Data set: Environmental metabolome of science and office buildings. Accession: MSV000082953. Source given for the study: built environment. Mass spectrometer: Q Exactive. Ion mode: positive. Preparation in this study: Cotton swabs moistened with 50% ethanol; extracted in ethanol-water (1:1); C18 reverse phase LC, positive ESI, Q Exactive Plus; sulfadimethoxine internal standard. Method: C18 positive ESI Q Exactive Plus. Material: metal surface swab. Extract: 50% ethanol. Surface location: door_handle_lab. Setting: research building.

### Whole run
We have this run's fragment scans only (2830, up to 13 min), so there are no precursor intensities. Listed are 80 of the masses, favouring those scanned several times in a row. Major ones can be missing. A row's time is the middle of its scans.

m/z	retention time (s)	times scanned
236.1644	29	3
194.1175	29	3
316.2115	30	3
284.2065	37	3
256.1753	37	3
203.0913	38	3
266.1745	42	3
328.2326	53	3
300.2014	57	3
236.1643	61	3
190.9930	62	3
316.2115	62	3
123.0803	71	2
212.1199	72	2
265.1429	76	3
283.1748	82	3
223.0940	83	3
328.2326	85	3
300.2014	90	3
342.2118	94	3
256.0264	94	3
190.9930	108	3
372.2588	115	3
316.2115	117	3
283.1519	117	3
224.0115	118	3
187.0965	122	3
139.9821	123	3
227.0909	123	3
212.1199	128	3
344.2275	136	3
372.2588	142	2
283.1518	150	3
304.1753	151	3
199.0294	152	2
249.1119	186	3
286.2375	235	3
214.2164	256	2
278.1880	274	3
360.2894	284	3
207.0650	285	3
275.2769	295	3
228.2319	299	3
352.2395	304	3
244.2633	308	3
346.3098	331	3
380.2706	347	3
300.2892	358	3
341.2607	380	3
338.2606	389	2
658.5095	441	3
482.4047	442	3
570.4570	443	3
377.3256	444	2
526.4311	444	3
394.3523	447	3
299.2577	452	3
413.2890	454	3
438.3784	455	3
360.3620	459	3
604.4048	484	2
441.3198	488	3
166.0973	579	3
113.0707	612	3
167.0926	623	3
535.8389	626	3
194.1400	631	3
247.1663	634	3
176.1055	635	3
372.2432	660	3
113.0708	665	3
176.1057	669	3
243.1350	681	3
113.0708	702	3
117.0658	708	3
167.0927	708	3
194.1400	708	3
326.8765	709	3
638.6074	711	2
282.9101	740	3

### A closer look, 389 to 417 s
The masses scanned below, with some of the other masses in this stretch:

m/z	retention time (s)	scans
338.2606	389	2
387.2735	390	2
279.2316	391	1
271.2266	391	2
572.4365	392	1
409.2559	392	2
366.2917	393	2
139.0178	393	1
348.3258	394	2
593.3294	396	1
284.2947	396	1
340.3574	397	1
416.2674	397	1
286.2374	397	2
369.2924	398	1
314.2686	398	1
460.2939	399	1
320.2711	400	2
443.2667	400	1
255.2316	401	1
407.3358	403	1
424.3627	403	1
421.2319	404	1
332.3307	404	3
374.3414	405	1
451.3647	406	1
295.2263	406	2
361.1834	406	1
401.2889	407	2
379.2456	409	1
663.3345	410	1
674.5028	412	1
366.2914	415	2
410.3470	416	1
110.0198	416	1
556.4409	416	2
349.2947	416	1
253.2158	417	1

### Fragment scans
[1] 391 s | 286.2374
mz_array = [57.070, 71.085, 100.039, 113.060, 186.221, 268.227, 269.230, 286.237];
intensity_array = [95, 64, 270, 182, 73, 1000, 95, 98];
[M+H]+ of C16H31NO3; probably 4-(dodecylamino)-4-oxobutanoic acid, CCCCCCCCCCCCNC(=O)CCC(=O)O or a near isomer. Likely class: Fatty Acyls.
Annotated peaks: 286.237 C16H32NO3+ precursor | 268.227 C16H30NO2+ (H2O lost) | 186.221 C12H28N+ | 113.060 C6H9O2+ | 100.039 C4H6NO2+ | 71.085 C5H11+ | 57.070 C4H9+

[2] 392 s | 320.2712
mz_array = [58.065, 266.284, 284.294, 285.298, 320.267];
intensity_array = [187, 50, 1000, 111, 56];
Precursor loses HCl to 284.294. Small ions: 58.065 C3H8N+. Tentative formulas, best first: C18H39ClNO+ 0.08.

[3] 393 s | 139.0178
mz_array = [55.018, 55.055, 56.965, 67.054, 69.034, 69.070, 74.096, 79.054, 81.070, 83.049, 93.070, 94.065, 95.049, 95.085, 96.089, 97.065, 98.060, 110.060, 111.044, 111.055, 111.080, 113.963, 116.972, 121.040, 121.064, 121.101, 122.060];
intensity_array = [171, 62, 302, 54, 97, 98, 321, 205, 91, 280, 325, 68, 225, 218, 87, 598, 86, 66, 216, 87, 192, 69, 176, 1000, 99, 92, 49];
Small ions: 55.055 C4H7+.

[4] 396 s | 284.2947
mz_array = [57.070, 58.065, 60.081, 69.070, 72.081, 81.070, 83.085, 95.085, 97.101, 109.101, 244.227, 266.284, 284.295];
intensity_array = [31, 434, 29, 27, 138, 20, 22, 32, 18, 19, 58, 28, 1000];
Tentative composition C18H38NO+. Possibly formed in the source.
Annotated peaks: 284.295 C18H38NO+ precursor | 266.284 C18H36N+ (H2O lost) | 109.101 C8H13+ | 97.101 C7H13+ | 95.085 C7H11+ | 83.085 C6H11+ | 81.070 C6H9+ | 72.081 C4H10N+ | 69.070 C5H9+ | 60.081 C3H10N+ | 58.065 C3H8N+ | 57.070 C4H9+

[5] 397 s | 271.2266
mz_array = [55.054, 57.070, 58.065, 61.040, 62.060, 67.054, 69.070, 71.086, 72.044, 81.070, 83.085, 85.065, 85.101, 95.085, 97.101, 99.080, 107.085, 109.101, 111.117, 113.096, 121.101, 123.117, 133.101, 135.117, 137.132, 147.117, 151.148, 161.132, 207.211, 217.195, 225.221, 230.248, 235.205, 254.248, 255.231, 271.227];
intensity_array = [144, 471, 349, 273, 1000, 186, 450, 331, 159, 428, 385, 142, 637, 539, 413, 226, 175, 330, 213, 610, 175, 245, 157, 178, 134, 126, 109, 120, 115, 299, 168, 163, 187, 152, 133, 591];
Ion C16H31O3+, likely [M+H]+ of C16H30O3; structure open. Likely class: Fatty Acyls.
Annotated peaks: 271.227 C16H31O3+ precursor | 235.205 C16H27O+ (2 H2O lost) | 225.221 C15H29O+ (CH2O2 lost) | 217.195 C16H25+ (3 H2O lost) | 207.211 C15H27+ (CH2O2 + H2O lost) | 151.148 C11H19+ | 147.117 C11H15+ | 137.132 C10H17+ | 135.117 C10H15+ | 133.101 C10H13+ | 123.117 C9H15+ | 121.101 C9H13+ | 113.096 C7H13O+ | 111.117 C8H15+ | 109.101 C8H13+ | 107.085 C8H11+ | 99.080 C6H11O+ | 97.101 C7H13+ | 95.085 C7H11+ | 85.101 C6H13+ | 85.065 C5H9O+ | 83.085 C6H11+ | 81.070 C6H9+ | 71.086 C5H11+ | 69.070 C5H9+ | 67.054 C5H7+ | 57.070 C4H9+ | 55.054 C4H7+

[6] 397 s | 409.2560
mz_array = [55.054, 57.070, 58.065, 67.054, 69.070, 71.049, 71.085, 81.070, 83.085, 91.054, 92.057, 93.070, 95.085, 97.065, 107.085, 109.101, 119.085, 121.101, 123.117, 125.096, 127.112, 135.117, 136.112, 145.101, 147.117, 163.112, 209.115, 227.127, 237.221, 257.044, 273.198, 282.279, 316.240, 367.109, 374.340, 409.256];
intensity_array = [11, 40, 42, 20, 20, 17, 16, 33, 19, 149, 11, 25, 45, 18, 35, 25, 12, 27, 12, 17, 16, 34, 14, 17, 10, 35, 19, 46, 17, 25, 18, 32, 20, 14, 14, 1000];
Ion C21H38NaO6+, likely [M+Na]+ of C21H38O6; structure open. Another ion of the same compound would help confirm this.
Annotated peaks: 409.256 C21H38NaO6+ precursor | 237.221 C16H29O+ | 227.127 C12H19O4+ | 209.115 C10H18NaO3+ | 163.112 C11H15O+ | 147.117 C11H15+ | 145.101 C11H13+ | 135.117 C10H15+ | 127.112 C8H15O+ | 125.096 C8H13O+ | 123.117 C9H15+ | 121.101 C9H13+ | 119.085 C9H11+ | 109.101 C8H13+ | 107.085 C8H11+ | 97.065 C6H9O+ | 95.085 C7H11+ | 93.070 C7H9+ | 91.054 C7H7+ | 83.085 C6H11+ | 81.070 C6H9+ | 71.085 C5H11+ | 71.049 C4H7O+ | 69.070 C5H9+ | 67.054 C5H7+ | 57.070 C4H9+ | 55.054 C4H7+

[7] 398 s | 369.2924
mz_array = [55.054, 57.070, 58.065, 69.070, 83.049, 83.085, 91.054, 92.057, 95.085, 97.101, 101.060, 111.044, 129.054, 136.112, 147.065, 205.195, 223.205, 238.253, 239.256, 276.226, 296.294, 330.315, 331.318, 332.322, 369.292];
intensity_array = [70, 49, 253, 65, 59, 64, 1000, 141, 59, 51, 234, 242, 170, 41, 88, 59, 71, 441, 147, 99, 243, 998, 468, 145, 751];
Small ions: 147.065 C6H11O4+, 129.054 C6H9O3+, 111.044 C6H7O2+, 101.060 C5H9O2+, 97.101 C7H13+, 95.085 C7H11+, 91.054 C7H7+, 83.085 C6H11+, 83.049 C5H7O+, 69.070 C5H9+, 58.065 C3H8N+, 55.054 C4H7+. Possible markers: 91.054 (benzyl or tropylium).

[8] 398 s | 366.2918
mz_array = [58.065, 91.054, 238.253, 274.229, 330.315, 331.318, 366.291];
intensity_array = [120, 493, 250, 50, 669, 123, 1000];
Ion C23H41ClN+, likely [M+H]+ of C23H40ClN; structure open. Likely class: Benzene and substituted derivatives.
Annotated peaks: 366.291 C23H41ClN+ precursor | 330.315 C23H40N+ (HCl lost) | 274.229 C16H33ClN+ (C7H8 lost) | 238.253 C16H32N+ | 91.054 C7H7+ | 58.065 C3H8N+

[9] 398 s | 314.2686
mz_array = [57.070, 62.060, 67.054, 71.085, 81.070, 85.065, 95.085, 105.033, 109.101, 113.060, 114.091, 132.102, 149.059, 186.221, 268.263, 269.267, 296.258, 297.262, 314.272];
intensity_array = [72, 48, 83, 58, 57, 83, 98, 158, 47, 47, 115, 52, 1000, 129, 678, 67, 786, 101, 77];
Ion C18H36NO3+, likely [M+H]+ of C18H35NO3; structure open.
Possible structures for C18H35NO3 [M+H]+ (probability): 6-(dodecylamino)-6-oxohexanoic acid, CCCCCCCCCCCCNC(=O)CCCCC(=O)O: 41% | not listed: 59%
Annotated peaks: 314.272 C18H36NO3+ precursor | 296.258 C18H34NO2+ (H2O lost) | 268.263 C17H34NO+ (CH2O2 lost) | 186.221 C12H28N+ | 132.102 C6H14NO2+ | 114.091 C6H12NO+ | 113.060 C6H9O2+ | 109.101 C8H13+ | 105.033 C7H5O+ | 95.085 C7H11+ | 85.065 C5H9O+ | 81.070 C6H9+ | 71.085 C5H11+ | 67.054 C5H7+ | 62.060 C2H8NO+ | 57.070 C4H9+

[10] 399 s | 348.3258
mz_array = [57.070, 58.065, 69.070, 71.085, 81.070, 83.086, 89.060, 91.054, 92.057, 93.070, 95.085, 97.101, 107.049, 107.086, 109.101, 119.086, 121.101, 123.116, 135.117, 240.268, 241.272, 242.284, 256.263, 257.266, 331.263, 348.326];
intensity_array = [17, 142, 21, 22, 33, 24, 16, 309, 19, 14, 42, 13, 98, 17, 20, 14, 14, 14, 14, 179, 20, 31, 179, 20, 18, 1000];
Ion C23H42NO+, likely [M]+ of C23H42NO; structure open. Likely class: Benzene and substituted derivatives.
Possible structures for C23H42NO [M]+ (probability): CCCCCCCCCCCCC(O)C[N+](C)(C)Cc1ccccc1 (in silico): 8% | CC(O)CCCCCCCCCCCC[N+](C)(C)Cc1ccccc1 (in silico): 3% | not listed: 89%
Annotated peaks: 348.326 C23H42NO+ precursor | 256.263 C16H34NO+ (C7H8 lost) | 242.284 C16H36N+ | 240.268 C16H34N+ | 135.117 C10H15+ | 123.116 C9H15+ | 121.101 C9H13+ | 119.086 C9H11+ | 109.101 C8H13+ | 107.086 C8H11+ | 107.049 C7H7O+ | 97.101 C7H13+ | 95.085 C7H11+ | 93.070 C7H9+ | 91.054 C7H7+ | 83.086 C6H11+ | 81.070 C6H9+ | 71.085 C5H11+ | 69.070 C5H9+ | 58.065 C3H8N+ | 57.070 C4H9+

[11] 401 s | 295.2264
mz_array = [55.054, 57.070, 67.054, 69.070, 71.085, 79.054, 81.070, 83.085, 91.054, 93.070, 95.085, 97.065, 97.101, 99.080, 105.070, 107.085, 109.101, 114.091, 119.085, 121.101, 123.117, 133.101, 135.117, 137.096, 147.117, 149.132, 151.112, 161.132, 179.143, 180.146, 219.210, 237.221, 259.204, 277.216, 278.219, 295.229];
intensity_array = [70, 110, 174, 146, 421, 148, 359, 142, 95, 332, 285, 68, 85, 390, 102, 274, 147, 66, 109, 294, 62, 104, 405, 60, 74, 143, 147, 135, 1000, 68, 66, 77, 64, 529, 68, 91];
Lipid FA 18:3;O (C18H30O3, [M+H]+), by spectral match.
Annotated peaks: 295.229 C18H31O3+ precursor | 277.216 C18H29O2+ (H2O lost) | 179.143 C12H19O+ | 161.132 C12H17+ | 151.112 C10H15O+ | 149.132 C11H17+ | 147.117 C11H15+ | 137.096 C9H13O+ | 135.117 C10H15+ | 133.101 C10H13+ | 123.117 C9H15+ | 121.101 C9H13+ | 119.085 C9H11+ | 109.101 C8H13+ | 107.085 C8H11+ | 105.070 C8H9+ | 99.080 C6H11O+ | 97.101 C7H13+ | 97.065 C6H9O+ | 95.085 C7H11+ | 93.070 C7H9+ | 91.054 C7H7+ | 83.085 C6H11+ | 81.070 C6H9+ | 79.054 C6H7+ | 71.085 C5H11+ | 69.070 C5H9+ | 67.054 C5H7+ | 55.054 C4H7+

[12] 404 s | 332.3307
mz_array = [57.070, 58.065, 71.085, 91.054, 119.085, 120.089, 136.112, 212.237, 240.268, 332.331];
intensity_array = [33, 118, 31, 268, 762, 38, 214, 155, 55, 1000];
Ion formula C23H42N+; adduct and structure open. Likely class: Benzene and substituted derivatives.
Annotated peaks: 332.331 C23H42N+ precursor | 240.268 C16H34N+ (C7H8 lost) | 212.237 C14H30N+ | 136.112 C9H14N+ | 119.085 C9H11+ | 91.054 C7H7+ | 71.085 C5H11+ | 58.065 C3H8N+ | 57.070 C4H9+

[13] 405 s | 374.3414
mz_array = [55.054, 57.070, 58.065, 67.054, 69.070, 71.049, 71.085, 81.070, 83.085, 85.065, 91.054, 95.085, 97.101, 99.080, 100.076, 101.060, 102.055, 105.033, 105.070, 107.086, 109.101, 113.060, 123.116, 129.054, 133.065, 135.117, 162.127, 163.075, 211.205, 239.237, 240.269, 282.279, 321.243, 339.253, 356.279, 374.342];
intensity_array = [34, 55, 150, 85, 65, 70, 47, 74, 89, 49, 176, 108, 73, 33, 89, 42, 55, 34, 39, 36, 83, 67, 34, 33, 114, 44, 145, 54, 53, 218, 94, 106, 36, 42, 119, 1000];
Tentative composition C25H44NO+.
Annotated peaks: 374.342 C25H44NO+ precursor | 282.279 C18H36NO+ (C7H8 lost) | 240.269 C16H34N+ | 239.237 C16H31O+ | 211.205 C14H27O+ | 162.127 C11H16N+ | 135.117 C10H15+ | 133.065 C9H9O+ | 123.116 C9H15+ | 109.101 C8H13+ | 107.086 C8H11+ | 105.070 C8H9+ | 105.033 C7H5O+ | 100.076 C5H10NO+ | 99.080 C6H11O+ | 97.101 C7H13+ | 95.085 C7H11+ | 91.054 C7H7+ | 85.065 C5H9O+ | 83.085 C6H11+ | 81.070 C6H9+ | 71.085 C5H11+ | 71.049 C4H7O+ | 69.070 C5H9+ | 67.054 C5H7+ | 58.065 C3H8N+ | 57.070 C4H9+ | 55.054 C4H7+

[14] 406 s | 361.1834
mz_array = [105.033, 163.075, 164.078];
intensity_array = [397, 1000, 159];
[M+NH4]+ of C20H22O5; a weak lead is Di(propylene glycol) dibenzoate, CC(COCC(C)OC(=O)c1ccccc1)OC(=O)c1ccccc1 or something close to it. The selected precursor is its M+1 isotope peak.

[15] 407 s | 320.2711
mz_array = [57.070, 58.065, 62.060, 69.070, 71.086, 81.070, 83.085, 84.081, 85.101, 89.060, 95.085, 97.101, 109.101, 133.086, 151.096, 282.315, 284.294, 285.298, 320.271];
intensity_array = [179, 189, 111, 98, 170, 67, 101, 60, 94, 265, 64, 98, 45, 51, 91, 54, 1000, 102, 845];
Precursor loses HCl to 284.294. Small ions: 97.101 C7H13+, 95.085 C7H11+, 89.060 C4H9O2+, 85.101 C6H13+, 84.081 C5H10N+, 83.085 C6H11+, 81.070 C6H9+, 71.086 C5H11+, 69.070 C5H9+, 62.060 C2H8NO+, 58.065 C3H8N+, 57.070 C4H9+. Possible markers: 89.060 (polyethylene glycol unit).

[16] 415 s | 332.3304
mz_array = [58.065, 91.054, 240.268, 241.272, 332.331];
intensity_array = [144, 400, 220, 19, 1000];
[M]+ of C23H42N; probably Benzyl-dimethyl-tetradecylammonium, CCCCCCCCCCCCCC[N+](C)(C)Cc1ccccc1 or a near isomer.
Annotated peaks: 332.331 C23H42N+ precursor | 240.268 C16H34N+ (C7H8 lost) | 91.054 C7H7+ | 58.065 C3H8N+

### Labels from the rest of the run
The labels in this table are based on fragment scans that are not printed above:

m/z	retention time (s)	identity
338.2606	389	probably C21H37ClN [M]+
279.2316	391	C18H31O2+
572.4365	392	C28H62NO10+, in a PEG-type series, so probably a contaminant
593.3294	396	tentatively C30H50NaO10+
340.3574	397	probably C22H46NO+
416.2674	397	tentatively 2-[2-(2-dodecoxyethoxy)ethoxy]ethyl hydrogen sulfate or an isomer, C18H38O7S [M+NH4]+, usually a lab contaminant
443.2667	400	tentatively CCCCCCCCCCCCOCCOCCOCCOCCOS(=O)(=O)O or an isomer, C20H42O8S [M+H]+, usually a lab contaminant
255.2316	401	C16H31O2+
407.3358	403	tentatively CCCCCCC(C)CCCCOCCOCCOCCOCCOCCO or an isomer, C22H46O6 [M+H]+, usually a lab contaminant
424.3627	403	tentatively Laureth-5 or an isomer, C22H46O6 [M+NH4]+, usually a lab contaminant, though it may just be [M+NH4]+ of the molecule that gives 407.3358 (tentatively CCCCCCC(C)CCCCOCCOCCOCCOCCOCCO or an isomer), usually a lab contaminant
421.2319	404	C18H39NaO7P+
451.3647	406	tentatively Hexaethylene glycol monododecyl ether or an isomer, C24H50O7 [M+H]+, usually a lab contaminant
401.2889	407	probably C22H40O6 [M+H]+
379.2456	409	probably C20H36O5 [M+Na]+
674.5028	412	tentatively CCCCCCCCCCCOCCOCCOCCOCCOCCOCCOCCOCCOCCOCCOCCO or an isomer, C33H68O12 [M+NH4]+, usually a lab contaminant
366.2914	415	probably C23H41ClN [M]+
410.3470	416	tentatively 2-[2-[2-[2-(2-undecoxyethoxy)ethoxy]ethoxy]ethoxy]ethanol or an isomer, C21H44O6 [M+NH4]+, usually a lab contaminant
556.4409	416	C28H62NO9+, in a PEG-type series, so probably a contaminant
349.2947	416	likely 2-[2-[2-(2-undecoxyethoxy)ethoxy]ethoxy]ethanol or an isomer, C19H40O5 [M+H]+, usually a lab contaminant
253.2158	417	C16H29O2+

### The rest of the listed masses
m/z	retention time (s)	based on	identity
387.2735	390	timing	probably [M+H]+ of the molecule that gives 409.2559 (C21H38O6)
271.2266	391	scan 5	probably C16H30O3 [M+H]+
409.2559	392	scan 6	probably C21H38O6 [M+Na]+
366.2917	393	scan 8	probably C23H40ClN [M+H]+
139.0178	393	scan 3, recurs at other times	unassigned (perhaps background, or a peak's tail)
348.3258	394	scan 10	probably C23H42NO [M]+
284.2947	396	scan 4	tentatively C18H38NO+
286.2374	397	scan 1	likely 4-(dodecylamino)-4-oxobutanoic acid or an isomer, C16H31NO3 [M+H]+
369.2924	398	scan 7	unassigned
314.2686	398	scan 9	probably C18H35NO3 [M+H]+
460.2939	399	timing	probably [M+NH4]+ of the molecule that gives 443.2667 (tentatively CCCCCCCCCCCCOCCOCCOCCOCCOS(=O)(=O)O or an isomer), usually a lab contaminant
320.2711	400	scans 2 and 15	unassigned
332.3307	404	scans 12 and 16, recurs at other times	likely Benzyl-dimethyl-tetradecylammonium or an isomer, C23H42N [M]+, usually a lab contaminant (perhaps background, or a peak's tail)
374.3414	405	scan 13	tentatively C25H44NO+
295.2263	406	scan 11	putatively FA 18:3;O, C18H30O3 [M+H]+
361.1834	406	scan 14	perhaps an isotope peak of C20H26NO5+
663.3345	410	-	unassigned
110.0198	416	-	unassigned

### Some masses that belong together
- At 392 s, 2 masses probably come from one molecule, C21H38O6: 409.2559 [M+Na]+ and 387.2735 [M+H]+.
- At 400 s, 2 masses probably come from one molecule, tentatively CCCCCCCCCCCCOCCOCCOCCOCCOS(=O)(=O)O or an isomer (C20H42O8S), usually a lab contaminant: 443.2667 [M+H]+ and 460.2939 [M+NH4]+.